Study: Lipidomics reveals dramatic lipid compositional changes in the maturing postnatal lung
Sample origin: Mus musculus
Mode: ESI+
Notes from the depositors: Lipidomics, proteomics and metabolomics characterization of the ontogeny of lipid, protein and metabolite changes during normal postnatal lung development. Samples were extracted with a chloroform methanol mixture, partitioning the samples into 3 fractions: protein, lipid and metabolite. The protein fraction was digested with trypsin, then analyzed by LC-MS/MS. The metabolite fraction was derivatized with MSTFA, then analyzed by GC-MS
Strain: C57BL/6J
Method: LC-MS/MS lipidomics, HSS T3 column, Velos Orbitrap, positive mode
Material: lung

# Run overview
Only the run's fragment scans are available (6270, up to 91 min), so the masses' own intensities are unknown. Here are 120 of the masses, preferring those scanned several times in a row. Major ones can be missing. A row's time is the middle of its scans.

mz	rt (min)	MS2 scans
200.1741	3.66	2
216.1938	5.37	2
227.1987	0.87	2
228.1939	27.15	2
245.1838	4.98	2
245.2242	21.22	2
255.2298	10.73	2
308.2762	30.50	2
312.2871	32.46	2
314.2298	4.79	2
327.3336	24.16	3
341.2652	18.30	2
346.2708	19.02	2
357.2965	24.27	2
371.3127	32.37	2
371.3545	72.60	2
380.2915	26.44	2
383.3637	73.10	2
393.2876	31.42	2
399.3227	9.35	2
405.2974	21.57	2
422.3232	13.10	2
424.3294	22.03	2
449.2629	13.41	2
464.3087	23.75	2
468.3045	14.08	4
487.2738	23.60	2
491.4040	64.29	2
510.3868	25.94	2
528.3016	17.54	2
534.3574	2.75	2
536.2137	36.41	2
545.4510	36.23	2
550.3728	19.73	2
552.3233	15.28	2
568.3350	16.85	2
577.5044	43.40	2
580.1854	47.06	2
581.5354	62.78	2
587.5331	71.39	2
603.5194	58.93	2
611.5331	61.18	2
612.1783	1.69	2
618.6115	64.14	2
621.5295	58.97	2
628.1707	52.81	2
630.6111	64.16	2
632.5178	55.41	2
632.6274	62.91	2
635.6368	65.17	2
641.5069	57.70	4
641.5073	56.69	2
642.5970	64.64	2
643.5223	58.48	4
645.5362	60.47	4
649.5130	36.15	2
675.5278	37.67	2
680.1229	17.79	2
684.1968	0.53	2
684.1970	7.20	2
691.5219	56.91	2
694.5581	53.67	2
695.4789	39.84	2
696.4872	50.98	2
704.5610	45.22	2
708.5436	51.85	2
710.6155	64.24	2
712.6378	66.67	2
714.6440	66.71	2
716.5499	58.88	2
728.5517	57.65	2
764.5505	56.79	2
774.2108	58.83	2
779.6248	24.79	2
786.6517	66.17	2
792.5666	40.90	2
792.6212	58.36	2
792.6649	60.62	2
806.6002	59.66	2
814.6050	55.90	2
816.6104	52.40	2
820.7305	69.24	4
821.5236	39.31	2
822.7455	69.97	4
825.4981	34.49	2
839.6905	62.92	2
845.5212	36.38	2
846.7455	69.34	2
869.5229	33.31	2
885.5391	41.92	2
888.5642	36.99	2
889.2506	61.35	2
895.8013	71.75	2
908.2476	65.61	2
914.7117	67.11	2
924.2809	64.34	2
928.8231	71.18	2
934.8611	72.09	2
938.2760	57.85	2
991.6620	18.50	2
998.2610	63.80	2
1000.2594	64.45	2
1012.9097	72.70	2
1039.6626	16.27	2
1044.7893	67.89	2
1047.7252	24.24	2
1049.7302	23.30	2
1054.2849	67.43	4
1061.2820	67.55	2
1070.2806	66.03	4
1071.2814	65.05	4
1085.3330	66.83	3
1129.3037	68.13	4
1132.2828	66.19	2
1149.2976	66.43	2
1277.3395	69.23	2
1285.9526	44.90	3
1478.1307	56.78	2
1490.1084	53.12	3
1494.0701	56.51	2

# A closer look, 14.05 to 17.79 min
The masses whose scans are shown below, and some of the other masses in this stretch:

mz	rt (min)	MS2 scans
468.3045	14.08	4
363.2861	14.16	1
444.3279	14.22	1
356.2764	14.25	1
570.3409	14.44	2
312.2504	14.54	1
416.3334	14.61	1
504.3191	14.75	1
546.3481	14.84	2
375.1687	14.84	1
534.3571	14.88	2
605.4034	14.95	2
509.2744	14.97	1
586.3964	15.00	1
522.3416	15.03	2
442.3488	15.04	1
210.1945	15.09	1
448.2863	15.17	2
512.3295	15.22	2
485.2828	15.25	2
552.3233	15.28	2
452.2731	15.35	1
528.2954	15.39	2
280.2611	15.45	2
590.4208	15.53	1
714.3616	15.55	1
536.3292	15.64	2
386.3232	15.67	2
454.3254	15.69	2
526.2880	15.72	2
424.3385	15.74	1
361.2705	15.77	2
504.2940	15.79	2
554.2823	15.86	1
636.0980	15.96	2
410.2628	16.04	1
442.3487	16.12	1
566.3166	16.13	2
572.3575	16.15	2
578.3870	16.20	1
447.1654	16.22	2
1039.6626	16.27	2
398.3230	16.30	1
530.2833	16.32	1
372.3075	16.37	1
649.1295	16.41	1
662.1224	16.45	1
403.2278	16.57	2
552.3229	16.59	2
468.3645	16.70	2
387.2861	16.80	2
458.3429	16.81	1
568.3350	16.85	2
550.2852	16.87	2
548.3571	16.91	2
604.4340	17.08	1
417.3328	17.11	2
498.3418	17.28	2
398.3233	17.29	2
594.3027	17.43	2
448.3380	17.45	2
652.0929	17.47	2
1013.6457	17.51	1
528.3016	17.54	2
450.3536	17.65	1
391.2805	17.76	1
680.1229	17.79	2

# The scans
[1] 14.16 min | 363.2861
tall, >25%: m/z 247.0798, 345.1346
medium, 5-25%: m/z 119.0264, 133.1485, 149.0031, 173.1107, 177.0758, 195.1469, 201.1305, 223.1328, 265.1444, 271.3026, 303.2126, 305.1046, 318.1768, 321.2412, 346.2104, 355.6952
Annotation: The ion is C23H39O3+. This scan alone may not settle the call. Much of the strong signal is not assigned to this ion.

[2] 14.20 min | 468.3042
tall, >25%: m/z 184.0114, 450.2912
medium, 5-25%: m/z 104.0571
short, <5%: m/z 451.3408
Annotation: The ion is C22H47NO7P+. This scan alone may not settle the call.

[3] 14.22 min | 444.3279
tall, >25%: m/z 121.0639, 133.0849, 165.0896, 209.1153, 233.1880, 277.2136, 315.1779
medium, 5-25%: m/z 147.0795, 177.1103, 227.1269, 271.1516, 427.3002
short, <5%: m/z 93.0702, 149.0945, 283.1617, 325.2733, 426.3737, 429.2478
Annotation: The ion is C24H46NO6+. Class: Benzene and substituted derivatives.
Peak assignments:
  315.1779 C16H27O6+
  271.1516 C14H23O5+
  233.1880 C16H25O+
  227.1269 C12H19O4+
  209.1153 C12H17O3+
  165.0896 C10H13O2+
  147.0795 C10H11O+
  121.0639 C8H9O+

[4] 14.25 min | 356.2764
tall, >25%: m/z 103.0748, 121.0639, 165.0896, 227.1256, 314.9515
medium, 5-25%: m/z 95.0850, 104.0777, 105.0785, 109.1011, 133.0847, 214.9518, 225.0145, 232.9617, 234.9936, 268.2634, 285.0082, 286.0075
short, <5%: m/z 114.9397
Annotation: Tentatively CC(C)(C)CC(C)(C)c1ccc(OCCOCCOCCO)cc1 (C20H34O4, [M+NH4]+).
Peak assignments:
  227.1256 C12H19O4+
  165.0896 C10H13O2+
  121.0639 C8H9O+
  109.1011 C8H13+
  103.0748 C5H11O2+
  95.0850 C7H11+
Structure candidates for C20H34O4 [M+NH4]+, most likely first:
  CC(C)(C)CC(C)(C)c1ccc(OCCOCCOCCO)cc1: 65%
  CCCCCC(C)(C)c1ccc(OCCOCCOCCO)cc1: 3%
  none of these: 32%

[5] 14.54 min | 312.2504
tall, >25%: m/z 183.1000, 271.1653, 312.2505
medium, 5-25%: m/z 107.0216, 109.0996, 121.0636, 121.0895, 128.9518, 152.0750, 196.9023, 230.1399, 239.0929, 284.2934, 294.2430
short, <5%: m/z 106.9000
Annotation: The ion is C18H34NO3+.
Peak assignments:
  312.2505 C18H34NO3+ (precursor)
  183.1000 C10H15O3+
  121.0636 C8H9O+
  109.0996 C8H13+

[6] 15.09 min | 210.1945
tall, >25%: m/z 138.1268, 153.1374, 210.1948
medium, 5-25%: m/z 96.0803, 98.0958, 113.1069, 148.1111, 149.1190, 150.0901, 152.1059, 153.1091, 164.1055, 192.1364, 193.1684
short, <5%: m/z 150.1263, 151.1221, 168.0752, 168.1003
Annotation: Likely formula C12H23N3 ([M+H]+, ion C12H24N3+).
Peak assignments:
  210.1948 C12H24N3+ (precursor)
  193.1684 C12H21N2+ loss of NH3
  153.1374 C9H17N2+ loss of C3H7N
  149.1190 C10H15N+•
  138.1268 C9H16N+ loss of C3H8N2
  113.1069 C6H13N2+ loss of C6H11N
  98.0958 C6H12N+
  96.0803 C6H10N+

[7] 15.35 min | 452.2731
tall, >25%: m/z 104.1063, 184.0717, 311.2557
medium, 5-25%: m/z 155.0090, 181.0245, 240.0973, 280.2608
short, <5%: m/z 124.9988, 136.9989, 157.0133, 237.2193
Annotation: The ion is C21H43NO7P+. Class: Glycerophospholipids.
Peak assignments:
  311.2557 C19H35O3+
  280.2608 C18H34NO+
  240.0973 C8H19NO5P+
  184.0717 C5H15NO4P+
  181.0245 C5H10O5P+
  155.0090 C3H8O5P+
  104.1063 C5H14NO+

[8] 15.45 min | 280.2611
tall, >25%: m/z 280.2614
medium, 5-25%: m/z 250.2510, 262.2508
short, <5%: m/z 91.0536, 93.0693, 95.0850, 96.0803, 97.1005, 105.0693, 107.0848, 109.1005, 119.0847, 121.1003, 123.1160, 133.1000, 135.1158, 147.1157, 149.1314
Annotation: The ion is C18H34NO+.
Peak assignments:
  280.2614 C18H34NO+ (precursor)
  262.2508 C18H32N+ loss of H2O
  250.2510 C17H32N+ loss of CH2O
  149.1314 C11H17+
  147.1157 C11H15+
  135.1158 C10H15+
  133.1000 C10H13+
  123.1160 C9H15+
  121.1003 C9H13+
  119.0847 C9H11+
  109.1005 C8H13+
  107.0848 C8H11+
  105.0693 C8H9+
  97.1005 C7H13+
  96.0803 C6H10N+
  95.0850 C7H11+
  93.0693 C7H9+
  91.0536 C7H7+

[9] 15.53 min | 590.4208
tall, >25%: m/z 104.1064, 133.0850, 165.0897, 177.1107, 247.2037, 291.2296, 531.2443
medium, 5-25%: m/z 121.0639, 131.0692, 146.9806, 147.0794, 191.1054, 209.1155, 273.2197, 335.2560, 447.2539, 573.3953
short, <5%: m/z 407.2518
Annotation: The ion is C31H60NO9+. Class: Phenol ethers.
Peak assignments:
  573.3953 C31H57O9+ loss of NH3
  291.2296 C19H31O2+
  273.2197 C19H29O+
  247.2037 C17H27O+
  209.1155 C12H17O3+
  191.1054 C12H15O2+
  165.0897 C10H13O2+
  147.0794 C10H11O+
  131.0692 C6H11O3+
  121.0639 C8H9O+

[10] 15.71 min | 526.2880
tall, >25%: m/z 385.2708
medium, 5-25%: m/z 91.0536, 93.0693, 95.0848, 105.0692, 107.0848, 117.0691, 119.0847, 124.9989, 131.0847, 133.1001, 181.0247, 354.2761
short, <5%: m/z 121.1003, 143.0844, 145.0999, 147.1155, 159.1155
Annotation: LPE 22:6, C27H44NO7P, [M+H]+; lysophosphatidylethanolamine by its class-specific fragments.
Peak assignments:
  385.2708 C25H37O3+
  354.2761 C24H36NO+
  181.0247 C5H10O5P+
  159.1155 C12H15+
  147.1155 C11H15+
  145.0999 C11H13+
  133.1001 C10H13+
  131.0847 C10H11+
  121.1003 C9H13+
  119.0847 C9H11+
  117.0691 C9H9+
  107.0848 C8H11+
  105.0692 C8H9+
  95.0848 C7H11+
  93.0693 C7H9+
  91.0536 C7H7+

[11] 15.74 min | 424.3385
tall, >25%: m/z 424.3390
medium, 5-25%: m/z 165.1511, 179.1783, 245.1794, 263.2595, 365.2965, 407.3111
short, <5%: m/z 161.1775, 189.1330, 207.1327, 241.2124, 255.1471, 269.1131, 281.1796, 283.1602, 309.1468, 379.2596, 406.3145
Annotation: Best ion formula, uncertain: C25H46NO4+.

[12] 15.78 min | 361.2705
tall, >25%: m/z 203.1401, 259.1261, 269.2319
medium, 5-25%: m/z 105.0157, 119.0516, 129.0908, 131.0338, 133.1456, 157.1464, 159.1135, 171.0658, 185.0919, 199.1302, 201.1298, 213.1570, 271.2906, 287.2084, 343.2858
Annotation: Best ion formula, uncertain: C23H37O3+. Much of the strong signal is not assigned to this ion.

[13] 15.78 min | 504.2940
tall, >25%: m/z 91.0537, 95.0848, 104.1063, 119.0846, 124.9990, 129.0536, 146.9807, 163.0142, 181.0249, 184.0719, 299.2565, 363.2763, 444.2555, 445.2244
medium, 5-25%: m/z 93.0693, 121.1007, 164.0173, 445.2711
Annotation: Neutral losses: C2H8NO4P to 363.2763. Low-mass fragments fit 129.0536 C6H9O3+, 121.1007 C9H13+, 119.0846 C9H11+, 104.1063 C5H14NO+, 95.0848 C7H11+, 93.0693 C7H9+, 91.0537 C7H7+.

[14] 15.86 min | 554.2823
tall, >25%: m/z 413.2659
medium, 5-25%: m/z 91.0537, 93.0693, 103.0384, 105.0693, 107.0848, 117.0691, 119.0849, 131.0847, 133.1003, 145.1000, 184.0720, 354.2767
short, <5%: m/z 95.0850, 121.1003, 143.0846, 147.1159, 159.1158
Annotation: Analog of LPE 22:6; mass difference +27.9949, +CO. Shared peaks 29, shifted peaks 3. Ion C28H45NO8P+, neutral C28H44NO8P. The link is tentative.
Peak assignments:
  413.2659 C26H37O4+
  354.2767 C24H36NO+
  159.1158 C12H15+
  147.1159 C11H15+
  145.1000 C11H13+
  143.0846 C11H11+
  133.1003 C10H13+
  131.0847 C10H11+
  121.1003 C9H13+
  119.0849 C9H11+
  117.0691 C9H9+
  107.0848 C8H11+
  105.0693 C8H9+
  95.0850 C7H11+
  93.0693 C7H9+
  91.0537 C7H7+

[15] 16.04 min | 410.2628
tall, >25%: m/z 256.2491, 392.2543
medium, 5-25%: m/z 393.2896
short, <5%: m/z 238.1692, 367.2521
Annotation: Probably LPE O-14:1, C19H40NO6P, as [M+H]+. This scan alone may not settle the call.
Peak assignments:
  392.2543 C19H39NO5P+ loss of H2O

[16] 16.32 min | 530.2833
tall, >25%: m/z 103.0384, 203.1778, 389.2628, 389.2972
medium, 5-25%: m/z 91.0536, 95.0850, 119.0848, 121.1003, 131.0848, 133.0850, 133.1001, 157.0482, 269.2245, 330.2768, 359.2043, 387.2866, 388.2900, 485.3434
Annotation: Likely formula C26H44NO8P ([M+H]+, ion C26H45NO8P+). Class: Glycerophospholipids.
Peak assignments:
  387.2866 C25H39O3+
  330.2768 C22H36NO+
  269.2245 C20H29+
  203.1778 C15H23+
  157.0482 C7H9O4+
  133.1001 C10H13+
  133.0850 C6H13O3+
  131.0848 C10H11+
  121.1003 C9H13+
  119.0848 C9H11+
  103.0384 C4H7O3+
  95.0850 C7H11+
  91.0536 C7H7+
Structure candidates for C26H44NO8P [M+H]+, most likely first:
  CCCCCC=CCC=CCC=CCC=CCCCC(=O)OCC(COP(=O)(O)OCCN)OC=O (in silico): 7%
  CCCCCC=CCC=CCC=CCC=CCCCC(=O)OC(COC=O)COP(=O)(O)OCCN (in silico): 6%
  none of these: 87%

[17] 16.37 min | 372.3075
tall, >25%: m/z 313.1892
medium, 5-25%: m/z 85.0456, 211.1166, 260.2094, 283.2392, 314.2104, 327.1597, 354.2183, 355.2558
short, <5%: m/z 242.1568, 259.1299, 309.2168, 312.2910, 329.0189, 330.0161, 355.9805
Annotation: Best ion formula, uncertain: C21H42NO4+. Much of the strong signal is not assigned to this ion.

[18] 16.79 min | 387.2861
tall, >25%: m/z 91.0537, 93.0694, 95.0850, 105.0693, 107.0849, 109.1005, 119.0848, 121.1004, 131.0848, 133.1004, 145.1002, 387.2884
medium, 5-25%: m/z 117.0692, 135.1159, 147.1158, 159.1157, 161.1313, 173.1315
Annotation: The ion is C25H39O3+.
Peak assignments:
  387.2884 C25H39O3+ (precursor)
  173.1315 C13H17+
  161.1313 C12H17+
  159.1157 C12H15+
  147.1158 C11H15+
  145.1002 C11H13+
  135.1159 C10H15+
  133.1004 C10H13+
  131.0848 C10H11+
  121.1004 C9H13+
  119.0848 C9H11+
  117.0692 C9H9+
  109.1005 C8H13+
  107.0849 C8H11+
  105.0693 C8H9+
  95.0850 C7H11+
  93.0694 C7H9+
  91.0537 C7H7+

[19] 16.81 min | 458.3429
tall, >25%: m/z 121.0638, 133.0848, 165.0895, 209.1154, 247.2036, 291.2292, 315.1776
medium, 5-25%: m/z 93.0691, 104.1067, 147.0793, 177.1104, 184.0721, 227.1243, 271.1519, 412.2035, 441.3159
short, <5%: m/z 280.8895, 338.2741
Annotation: The ion is C25H48NO6+. Class: Benzene and substituted derivatives.
Peak assignments:
  315.1776 C16H27O6+
  271.1519 C14H23O5+
  247.2036 C17H27O+
  209.1154 C12H17O3+
  165.0895 C10H13O2+
  147.0793 C10H11O+
  121.0638 C8H9O+
  93.0691 C7H9+

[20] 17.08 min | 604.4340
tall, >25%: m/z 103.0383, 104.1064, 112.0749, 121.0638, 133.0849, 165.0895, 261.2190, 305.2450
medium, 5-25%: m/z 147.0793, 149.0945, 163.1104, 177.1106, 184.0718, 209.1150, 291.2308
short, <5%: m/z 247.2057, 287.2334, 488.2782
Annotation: The ion is C32H62NO9+.
Peak assignments:
  305.2450 C20H33O2+
  261.2190 C18H29O+
  209.1150 C12H17O3+
  165.0895 C10H13O2+
  163.1104 C11H15O+
  149.0945 C10H13O+
  147.0793 C10H11O+
  121.0638 C8H9O+
  103.0383 C4H7O3+

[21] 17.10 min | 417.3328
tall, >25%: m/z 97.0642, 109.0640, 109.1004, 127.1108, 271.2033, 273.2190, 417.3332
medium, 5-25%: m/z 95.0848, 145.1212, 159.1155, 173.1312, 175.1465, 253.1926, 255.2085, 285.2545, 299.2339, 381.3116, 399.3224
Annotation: The ion is C27H45O3+. Class: Steroids and steroid derivatives.
Peak assignments:
  417.3332 C27H45O3+ (precursor)
  399.3224 C27H43O2+ loss of H2O
  381.3116 C27H41O+ loss of 2 H2O
  299.2339 C21H31O+
  273.2190 C19H29O+
  271.2033 C19H27O+
  255.2085 C19H27+
  175.1465 C13H19+
  173.1312 C13H17+
  159.1155 C12H15+
  145.1212 C8H17O2+
  127.1108 C8H15O+
  109.1004 C8H13+
  109.0640 C7H9O+
  97.0642 C6H9O+
  95.0848 C7H11+

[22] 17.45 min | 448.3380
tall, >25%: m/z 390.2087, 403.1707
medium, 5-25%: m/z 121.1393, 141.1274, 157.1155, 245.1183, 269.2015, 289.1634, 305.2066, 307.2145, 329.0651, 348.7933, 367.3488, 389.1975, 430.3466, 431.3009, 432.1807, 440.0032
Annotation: Best ion formula, uncertain: C27H46NO4+. Much of the strong signal is not assigned to this ion.

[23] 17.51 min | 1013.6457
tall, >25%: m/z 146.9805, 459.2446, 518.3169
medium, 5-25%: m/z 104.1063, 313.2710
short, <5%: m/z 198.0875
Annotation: The ion is C48H100N2NaO14P2+. Class: Glycerophospholipids.
Peak assignments:
  518.3169 C24H50NNaO7P+
  146.9805 C2H5NaO4P+
  104.1063 C5H14NO+

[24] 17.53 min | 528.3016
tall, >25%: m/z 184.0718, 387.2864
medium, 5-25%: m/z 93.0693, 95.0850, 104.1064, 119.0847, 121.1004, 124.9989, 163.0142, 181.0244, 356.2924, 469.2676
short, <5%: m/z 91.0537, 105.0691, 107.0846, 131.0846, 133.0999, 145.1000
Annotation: The ion is C27H47NO7P+. Class: Glycerophospholipids.
Peak assignments:
  469.2676 C25H42O6P+ loss of C2H5NO
  387.2864 C25H39O3+
  356.2924 C24H38NO+
  184.0718 C5H15NO4P+
  181.0244 C5H10O5P+
  163.0142 C5H8O4P+
  133.0999 C10H13+
  131.0846 C10H11+
  124.9989 C2H6O4P+
  121.1004 C9H13+
  119.0847 C9H11+
  107.0846 C8H11+
  104.1064 C5H14NO+
  95.0850 C7H11+
  93.0693 C7H9+
  91.0537 C7H7+

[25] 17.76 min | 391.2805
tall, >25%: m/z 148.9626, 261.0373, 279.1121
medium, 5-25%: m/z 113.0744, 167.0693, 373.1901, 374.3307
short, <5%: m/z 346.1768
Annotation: Best ion formula, uncertain: C24H39O4+. Much of the strong signal is not assigned to this ion.

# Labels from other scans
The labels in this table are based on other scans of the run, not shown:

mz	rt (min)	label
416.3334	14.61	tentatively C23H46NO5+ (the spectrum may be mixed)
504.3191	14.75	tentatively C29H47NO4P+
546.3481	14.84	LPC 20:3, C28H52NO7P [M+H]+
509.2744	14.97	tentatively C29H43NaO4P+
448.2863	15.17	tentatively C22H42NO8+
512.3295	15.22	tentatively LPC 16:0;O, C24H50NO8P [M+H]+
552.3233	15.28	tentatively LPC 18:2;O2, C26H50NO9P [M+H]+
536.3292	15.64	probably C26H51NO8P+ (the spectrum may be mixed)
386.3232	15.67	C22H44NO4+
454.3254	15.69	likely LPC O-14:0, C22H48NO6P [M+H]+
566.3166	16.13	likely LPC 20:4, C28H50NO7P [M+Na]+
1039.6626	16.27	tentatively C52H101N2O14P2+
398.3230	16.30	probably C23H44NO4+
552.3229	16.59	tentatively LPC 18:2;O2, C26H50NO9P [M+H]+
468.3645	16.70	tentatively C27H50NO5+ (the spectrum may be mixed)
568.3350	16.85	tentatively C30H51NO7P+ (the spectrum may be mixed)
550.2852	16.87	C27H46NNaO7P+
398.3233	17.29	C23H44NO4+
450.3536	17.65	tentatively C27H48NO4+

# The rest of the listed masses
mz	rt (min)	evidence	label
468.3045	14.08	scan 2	probably C22H47NO7P+
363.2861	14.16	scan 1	probably C23H39O3+ (the spectrum may be mixed)
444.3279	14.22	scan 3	C24H46NO6+
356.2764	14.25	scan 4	tentatively CC(C)(C)CC(C)(C)c1ccc(OCCOCCOCCO)cc1, C20H34O4 [M+NH4]+, usually a lab contaminant
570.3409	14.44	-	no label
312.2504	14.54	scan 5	C18H34NO3+
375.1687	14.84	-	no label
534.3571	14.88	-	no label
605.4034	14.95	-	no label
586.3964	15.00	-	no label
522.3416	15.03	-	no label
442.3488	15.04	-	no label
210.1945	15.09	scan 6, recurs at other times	probably C12H23N3 [M+H]+ (perhaps background, or a peak's tail)
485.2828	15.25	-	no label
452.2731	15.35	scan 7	C21H43NO7P+
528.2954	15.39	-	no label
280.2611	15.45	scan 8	C18H34NO+
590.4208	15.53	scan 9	C31H60NO9+
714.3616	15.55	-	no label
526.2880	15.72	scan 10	LPE 22:6, C27H44NO7P [M+H]+
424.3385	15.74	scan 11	tentatively C25H46NO4+
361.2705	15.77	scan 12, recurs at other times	tentatively C23H37O3+ (the spectrum may be mixed) (perhaps background, or a peak's tail)
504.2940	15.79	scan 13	no label
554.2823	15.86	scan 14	C28H45NO8P+
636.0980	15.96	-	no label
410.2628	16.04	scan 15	likely LPE O-14:1, C19H40NO6P [M+H]+
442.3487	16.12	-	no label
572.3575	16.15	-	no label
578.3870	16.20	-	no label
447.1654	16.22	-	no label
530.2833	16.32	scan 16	probably C26H44NO8P [M+H]+
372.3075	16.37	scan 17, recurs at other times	tentatively C21H42NO4+ (the spectrum may be mixed) (perhaps background, or a peak's tail)
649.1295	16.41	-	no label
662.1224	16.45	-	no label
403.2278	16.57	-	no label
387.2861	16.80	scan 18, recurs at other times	C25H39O3+ (perhaps background, or a peak's tail)
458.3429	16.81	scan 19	C25H48NO6+
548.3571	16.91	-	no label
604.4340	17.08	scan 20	C32H62NO9+
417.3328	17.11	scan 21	C27H45O3+
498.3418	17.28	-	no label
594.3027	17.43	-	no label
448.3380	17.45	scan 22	tentatively C27H46NO4+ (the spectrum may be mixed)
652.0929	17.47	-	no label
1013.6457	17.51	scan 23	C48H100N2NaO14P2+
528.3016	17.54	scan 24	C27H47NO7P+
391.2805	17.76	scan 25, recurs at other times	tentatively C24H39O4+ (the spectrum may be mixed) (perhaps background, or a peak's tail)
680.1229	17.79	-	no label